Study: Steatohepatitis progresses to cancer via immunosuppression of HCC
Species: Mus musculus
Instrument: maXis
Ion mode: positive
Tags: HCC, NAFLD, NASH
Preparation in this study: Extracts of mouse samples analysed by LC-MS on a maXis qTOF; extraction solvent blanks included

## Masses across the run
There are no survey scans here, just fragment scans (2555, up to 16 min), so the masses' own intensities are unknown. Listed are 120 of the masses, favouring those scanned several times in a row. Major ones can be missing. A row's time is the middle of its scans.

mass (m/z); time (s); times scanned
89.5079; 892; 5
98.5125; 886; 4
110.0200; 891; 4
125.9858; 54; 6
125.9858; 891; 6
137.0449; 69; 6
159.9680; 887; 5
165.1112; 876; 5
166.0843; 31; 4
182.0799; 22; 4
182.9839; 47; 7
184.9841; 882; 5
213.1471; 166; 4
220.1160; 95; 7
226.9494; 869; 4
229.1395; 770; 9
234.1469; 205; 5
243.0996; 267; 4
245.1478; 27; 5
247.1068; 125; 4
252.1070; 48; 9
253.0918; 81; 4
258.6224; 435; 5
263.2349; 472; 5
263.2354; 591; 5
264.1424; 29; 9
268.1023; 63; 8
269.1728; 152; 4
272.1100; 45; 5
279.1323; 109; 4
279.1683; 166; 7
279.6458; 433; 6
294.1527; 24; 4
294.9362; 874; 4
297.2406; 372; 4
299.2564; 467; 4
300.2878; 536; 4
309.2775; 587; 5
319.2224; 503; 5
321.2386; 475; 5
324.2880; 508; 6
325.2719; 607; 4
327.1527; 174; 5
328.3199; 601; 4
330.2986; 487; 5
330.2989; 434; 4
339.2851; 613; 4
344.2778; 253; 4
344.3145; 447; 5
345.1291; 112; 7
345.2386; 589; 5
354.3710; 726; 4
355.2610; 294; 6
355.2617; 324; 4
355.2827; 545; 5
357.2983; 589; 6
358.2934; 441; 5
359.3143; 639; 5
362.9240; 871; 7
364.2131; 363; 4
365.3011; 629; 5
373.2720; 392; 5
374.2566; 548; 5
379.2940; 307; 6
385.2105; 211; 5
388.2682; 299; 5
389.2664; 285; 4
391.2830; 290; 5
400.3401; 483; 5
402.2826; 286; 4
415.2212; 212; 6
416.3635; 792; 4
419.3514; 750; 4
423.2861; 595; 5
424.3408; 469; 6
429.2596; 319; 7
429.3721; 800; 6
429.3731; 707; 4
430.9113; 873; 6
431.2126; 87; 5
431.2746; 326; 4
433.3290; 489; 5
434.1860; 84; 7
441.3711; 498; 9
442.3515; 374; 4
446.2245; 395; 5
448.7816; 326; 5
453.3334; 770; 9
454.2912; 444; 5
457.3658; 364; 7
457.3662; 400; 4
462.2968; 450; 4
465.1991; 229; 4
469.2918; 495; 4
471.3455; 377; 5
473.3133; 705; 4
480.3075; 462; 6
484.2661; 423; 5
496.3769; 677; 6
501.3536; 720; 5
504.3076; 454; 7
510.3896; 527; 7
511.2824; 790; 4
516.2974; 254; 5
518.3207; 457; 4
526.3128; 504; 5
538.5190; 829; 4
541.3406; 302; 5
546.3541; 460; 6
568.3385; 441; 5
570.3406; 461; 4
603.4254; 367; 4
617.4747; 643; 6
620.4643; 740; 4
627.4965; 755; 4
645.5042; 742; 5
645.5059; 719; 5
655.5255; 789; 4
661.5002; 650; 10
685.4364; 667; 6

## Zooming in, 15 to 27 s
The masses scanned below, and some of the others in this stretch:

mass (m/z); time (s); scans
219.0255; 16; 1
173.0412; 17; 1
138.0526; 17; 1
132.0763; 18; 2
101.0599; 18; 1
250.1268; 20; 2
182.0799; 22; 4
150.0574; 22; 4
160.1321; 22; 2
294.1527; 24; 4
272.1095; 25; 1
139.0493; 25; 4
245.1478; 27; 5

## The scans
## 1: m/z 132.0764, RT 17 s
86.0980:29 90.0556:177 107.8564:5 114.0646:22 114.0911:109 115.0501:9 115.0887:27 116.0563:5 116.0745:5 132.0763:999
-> [M+H]+ of C4H9N3O2; best candidate, uncertain: Creatine, CN(CC(=O)O)C(=N)N.
Possible structures for C4H9N3O2 [M+H]+ (probability):
- Creatine, CN(CC(=O)O)C(=N)N: 67%
- 2-carbamimidamidopropanoic acid, CC(NC(=N)N)C(=O)O: 3%
- not listed: 30%
Annotated peaks:
- 90.0556: C3H8NO2+ loss of CH2N2
- 114.0646: C4H8N3O+ loss of H2O
- 115.0501: C4H7N2O2+ loss of NH3
- 132.0763: precursor

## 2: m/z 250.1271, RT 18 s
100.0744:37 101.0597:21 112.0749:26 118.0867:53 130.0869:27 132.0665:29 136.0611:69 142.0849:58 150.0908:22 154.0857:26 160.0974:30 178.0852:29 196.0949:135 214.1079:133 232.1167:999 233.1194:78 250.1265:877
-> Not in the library, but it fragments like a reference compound (CC(CO)NC(C=O)C(O)C(O)C(O)CO) offset by +12.0000 = +C. Ion C10H20NO6+, neutral C10H19NO6. The link is tentative.
Annotated peaks:
- 100.0744: C5H10NO+
- 112.0749: C6H10NO+
- 118.0867: C5H12NO2+
- 130.0869: C6H12NO2+
- 142.0849: C7H12NO2+
- 150.0908: C9H12NO+
- 154.0857: C8H12NO2+
- 178.0852: C10H12NO2+
- 196.0949: C10H14NO3+ loss of 3 H2O
- 214.1079: C10H16NO4+ loss of 2 H2O
- 232.1167: C10H18NO5+ loss of H2O
- 250.1265: precursor

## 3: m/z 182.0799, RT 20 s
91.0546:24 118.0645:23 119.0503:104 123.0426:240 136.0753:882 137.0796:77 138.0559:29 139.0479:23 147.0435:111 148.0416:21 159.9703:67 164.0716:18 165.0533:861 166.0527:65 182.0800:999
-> C9H11NO3, seen as [M+H]+. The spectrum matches Tyrosine, NC(Cc1ccc(O)cc1)C(=O)O (MSI level 2).
Annotated peaks:
- 123.0426: C7H7O2+ loss of C2H5NO
- 136.0753: C8H10NO+ loss of CH2O2
- 147.0435: C9H7O2+ loss of H2O + NH3
- 165.0533: C9H9O3+ loss of NH3
- 182.0800: precursor

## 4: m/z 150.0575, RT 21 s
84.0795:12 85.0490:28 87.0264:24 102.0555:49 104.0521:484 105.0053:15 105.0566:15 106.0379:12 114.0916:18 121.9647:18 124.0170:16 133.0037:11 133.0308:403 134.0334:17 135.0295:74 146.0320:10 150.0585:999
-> Best structure, with high confidence: Methionine, CSCCC(N)C(=O)O (C5H11NO2S, [M+H]+).
Possible structures for C5H11NO2S [M+H]+ (probability):
- Methionine, CSCCC(N)C(=O)O: 90%
- not listed: 10%
Annotated peaks:
- 87.0264: C4H7S+ loss of CH5NO2
- 102.0555: C4H8NO2+ loss of CH4S
- 104.0521: C4H10NS+ loss of CH2O2
- 133.0308: C5H9O2S+ loss of NH3
- 150.0585: precursor

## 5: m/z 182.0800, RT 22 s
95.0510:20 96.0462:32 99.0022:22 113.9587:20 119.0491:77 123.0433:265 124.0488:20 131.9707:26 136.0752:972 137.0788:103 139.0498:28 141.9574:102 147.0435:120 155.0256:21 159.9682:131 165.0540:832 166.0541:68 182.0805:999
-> Best structure, with high confidence: Tyrosine, NC(Cc1ccc(O)cc1)C(=O)O (C9H11NO3, [M+H]+).
Possible structures for C9H11NO3 [M+H]+ (probability):
- Tyrosine, NC(Cc1ccc(O)cc1)C(=O)O: 92%
- not listed: 8%
Annotated peaks:
- 119.0491: C8H7O+ loss of CH5NO2
- 123.0433: C7H7O2+ loss of C2H5NO
- 136.0752: C8H10NO+ tyrosine immonium
- 147.0435: C9H7O2+ loss of H2O + NH3
- 165.0540: C9H9O3+ loss of NH3
- 182.0805: precursor

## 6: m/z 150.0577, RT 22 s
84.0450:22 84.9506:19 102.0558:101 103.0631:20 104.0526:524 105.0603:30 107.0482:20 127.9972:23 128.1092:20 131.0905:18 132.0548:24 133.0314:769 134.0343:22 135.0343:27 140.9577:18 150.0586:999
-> [M+H]+ of C5H11NO2S, probably Methionine, CSCCC(N)C(=O)O.
Possible structures for C5H11NO2S [M+H]+ (probability):
- Methionine, CSCCC(N)C(=O)O: 90%
- not listed: 10%
Annotated peaks:
- 102.0558: C4H8NO2+ loss of CH4S
- 104.0526: C4H10NS+ loss of CH2O2
- 133.0314: C5H9O2S+ loss of NH3
- 150.0586: precursor

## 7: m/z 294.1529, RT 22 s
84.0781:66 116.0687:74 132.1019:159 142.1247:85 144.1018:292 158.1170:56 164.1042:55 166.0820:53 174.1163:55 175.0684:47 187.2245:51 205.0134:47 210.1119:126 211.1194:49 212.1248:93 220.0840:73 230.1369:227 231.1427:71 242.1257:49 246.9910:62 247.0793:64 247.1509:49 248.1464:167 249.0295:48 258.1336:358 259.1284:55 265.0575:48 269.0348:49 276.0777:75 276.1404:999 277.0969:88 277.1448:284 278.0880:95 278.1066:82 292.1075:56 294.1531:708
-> Ion C12H24NO7+, likely [M+H]+ of C12H23NO7; structure open.
Annotated peaks:
- 116.0687: C5H10NO2+
- 132.1019: C6H14NO2+
- 144.1018: C7H14NO2+
- 158.1170: C8H16NO2+
- 210.1119: C11H16NO3+
- 230.1369: C11H20NO4+ loss of CH2O2 + H2O
- 248.1464: C11H22NO5+ loss of CH2O2
- 258.1336: C12H20NO5+ loss of 2 H2O
- 276.1404: C12H22NO6+ loss of H2O
- 294.1531: precursor

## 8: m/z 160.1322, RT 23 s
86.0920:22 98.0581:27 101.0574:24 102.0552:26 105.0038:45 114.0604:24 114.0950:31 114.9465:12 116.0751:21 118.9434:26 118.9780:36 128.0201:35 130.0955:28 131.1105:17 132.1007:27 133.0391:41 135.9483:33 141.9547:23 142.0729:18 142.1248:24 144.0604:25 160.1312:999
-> Ion formula probably C8H18NO2+.

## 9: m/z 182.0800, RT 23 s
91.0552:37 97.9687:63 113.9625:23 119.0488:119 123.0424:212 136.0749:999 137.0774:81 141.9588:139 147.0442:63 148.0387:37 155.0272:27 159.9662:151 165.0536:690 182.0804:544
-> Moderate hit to Tyrosine, NC(Cc1ccc(O)cc1)C(=O)O; C9H11NO3 as [M+H]+. The formula is firmer than the structure.
Annotated peaks:
- 91.0552: C7H7+ loss of C2H5NO3
- 119.0488: C8H7O+ loss of CH5NO2
- 123.0424: C7H7O2+ loss of C2H5NO
- 136.0749: C8H10NO+ loss of CH2O2
- 147.0442: C9H7O2+ loss of H2O + NH3
- 165.0536: C9H9O3+ loss of NH3
- 182.0804: precursor

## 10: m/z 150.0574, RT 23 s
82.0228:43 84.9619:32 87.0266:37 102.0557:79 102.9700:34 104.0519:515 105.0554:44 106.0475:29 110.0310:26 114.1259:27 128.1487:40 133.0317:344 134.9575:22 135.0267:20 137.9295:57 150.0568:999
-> [M+H]+ of C5H11NO2S, probably Methionine, CSCCC(N)C(=O)O. This scan alone may not settle the call.
Possible structures for C5H11NO2S [M+H]+ (probability):
- Methionine, CSCCC(N)C(=O)O: 81%
- not listed: 19%
Annotated peaks:
- 87.0266: C4H7S+ loss of CH5NO2
- 102.0557: C4H8NO2+ loss of CH4S
- 104.0519: C4H10NS+ loss of CH2O2
- 133.0317: C5H9O2S+ loss of NH3
- 150.0568: precursor

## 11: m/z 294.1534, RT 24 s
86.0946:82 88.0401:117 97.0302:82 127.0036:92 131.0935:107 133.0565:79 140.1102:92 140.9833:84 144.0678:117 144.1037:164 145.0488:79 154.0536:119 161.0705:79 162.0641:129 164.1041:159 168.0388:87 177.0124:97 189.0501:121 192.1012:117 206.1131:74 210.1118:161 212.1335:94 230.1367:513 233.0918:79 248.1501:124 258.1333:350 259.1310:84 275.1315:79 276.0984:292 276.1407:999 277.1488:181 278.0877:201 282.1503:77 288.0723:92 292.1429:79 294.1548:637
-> The ion is C12H24NO7+.
Possible structures for C12H23NO7 [M+H]+ (probability):
- CC(C)CC(NC(C=O)C(O)C(O)C(O)CO)C(=O)O: 12%
- not listed: 88%
Annotated peaks:
- 86.0946: C5H12N+
- 88.0401: C3H6NO2+
- 145.0488: C6H9O4+
- 192.1012: C11H14NO2+
- 210.1118: C11H16NO3+
- 230.1367: C11H20NO4+ loss of CH2O2 + H2O
- 248.1501: C11H22NO5+ loss of CH2O2
- 258.1333: C12H20NO5+ loss of 2 H2O
- 276.1407: C12H22NO6+ loss of H2O
- 294.1548: precursor

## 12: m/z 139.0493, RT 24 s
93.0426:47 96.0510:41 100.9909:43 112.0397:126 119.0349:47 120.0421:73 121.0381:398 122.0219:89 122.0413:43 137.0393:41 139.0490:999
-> Ion C6H7N2O2+, likely [M+H]+ of C6H6N2O2; structure open.
Possible structures for C6H6N2O2 [M+H]+ (probability):
- 2-aminonicotinic acid, Nc1ncccc1C(=O)O: 32%
- Urocanic acid, O=C(O)C=Cc1cnc[nH]1: 7%
- 1H-1,3-diazepine-5-carboxylic acid, O=C(O)C1=CN=CNC=C1: 5%
- 6-aminonicotinic acid, Nc1ccc(C(=O)O)cn1: 5%
- 4-aminonicotinic acid, Nc1ccncc1C(=O)O: 4%
- not listed: 47%
Annotated peaks:
- 112.0397: C5H6NO2+ loss of HCN
- 121.0381: C6H5N2O+ loss of H2O
- 122.0219: C6H4NO2+ loss of NH3
- 139.0490: precursor

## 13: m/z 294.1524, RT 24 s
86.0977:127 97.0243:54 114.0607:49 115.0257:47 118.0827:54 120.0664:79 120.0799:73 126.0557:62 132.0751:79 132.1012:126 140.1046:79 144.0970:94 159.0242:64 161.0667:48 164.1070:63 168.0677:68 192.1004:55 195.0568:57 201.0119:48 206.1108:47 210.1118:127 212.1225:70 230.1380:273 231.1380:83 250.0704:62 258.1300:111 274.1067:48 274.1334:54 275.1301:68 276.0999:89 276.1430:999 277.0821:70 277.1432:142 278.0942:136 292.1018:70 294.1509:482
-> Ion formula probably C12H24NO7+.
Annotated peaks:
- 120.0799: C8H10N+
- 126.0557: C6H8NO2+
- 132.1012: C6H14NO2+
- 164.1070: C10H14NO+
- 192.1004: C11H14NO2+
- 210.1118: C11H16NO3+
- 230.1380: C11H20NO4+ loss of CH2O2 + H2O
- 258.1300: C12H20NO5+ loss of 2 H2O
- 276.1430: C12H22NO6+ loss of H2O
- 294.1509: precursor

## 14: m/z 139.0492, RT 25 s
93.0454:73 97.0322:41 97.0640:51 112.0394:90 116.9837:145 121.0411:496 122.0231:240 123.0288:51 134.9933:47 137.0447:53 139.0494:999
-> The ion is C6H7N2O2+. This scan alone may not settle the call.

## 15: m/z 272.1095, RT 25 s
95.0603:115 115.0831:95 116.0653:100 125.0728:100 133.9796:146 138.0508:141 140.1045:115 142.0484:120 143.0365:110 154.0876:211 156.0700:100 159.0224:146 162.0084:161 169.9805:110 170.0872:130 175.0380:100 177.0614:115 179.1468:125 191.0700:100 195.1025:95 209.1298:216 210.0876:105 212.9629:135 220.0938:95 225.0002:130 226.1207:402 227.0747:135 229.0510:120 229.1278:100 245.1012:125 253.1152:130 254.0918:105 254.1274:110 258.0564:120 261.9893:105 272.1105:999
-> The ion is C10H19NNaO6+. This ion alone may not settle the call. Some main peaks are unassigned, so the spectrum may be mixed.

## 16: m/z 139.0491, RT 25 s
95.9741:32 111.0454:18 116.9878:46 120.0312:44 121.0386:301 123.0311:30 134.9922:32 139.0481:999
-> Ion C6H7N2O2+, likely [M+H]+ of C6H6N2O2; structure open. This scan alone may not settle the call.
Possible structures for C6H6N2O2 [M+H]+ (probability):
- Urocanic acid, O=C(O)C=Cc1cnc[nH]1: 29%
- not listed: 71%
Annotated peaks:
- 121.0386: C6H5N2O+ loss of H2O
- 139.0481: precursor

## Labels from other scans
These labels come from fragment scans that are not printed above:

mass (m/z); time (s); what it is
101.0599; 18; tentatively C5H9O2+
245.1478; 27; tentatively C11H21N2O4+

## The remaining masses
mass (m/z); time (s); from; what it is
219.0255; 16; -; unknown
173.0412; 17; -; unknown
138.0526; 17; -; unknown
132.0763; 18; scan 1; tentatively Creatine, C4H9N3O2 [M+H]+
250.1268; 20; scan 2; C10H20NO6+
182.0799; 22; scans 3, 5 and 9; putatively Tyrosine, C9H11NO3 [M+H]+
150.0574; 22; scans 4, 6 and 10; Methionine, C5H11NO2S [M+H]+
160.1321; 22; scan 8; tentatively C8H18NO2+
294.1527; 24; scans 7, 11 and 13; probably C12H23NO7 [M+H]+
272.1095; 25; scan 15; probably C10H19NNaO6+ (the spectrum may be mixed)
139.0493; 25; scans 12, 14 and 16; probably C6H6N2O2 [M+H]+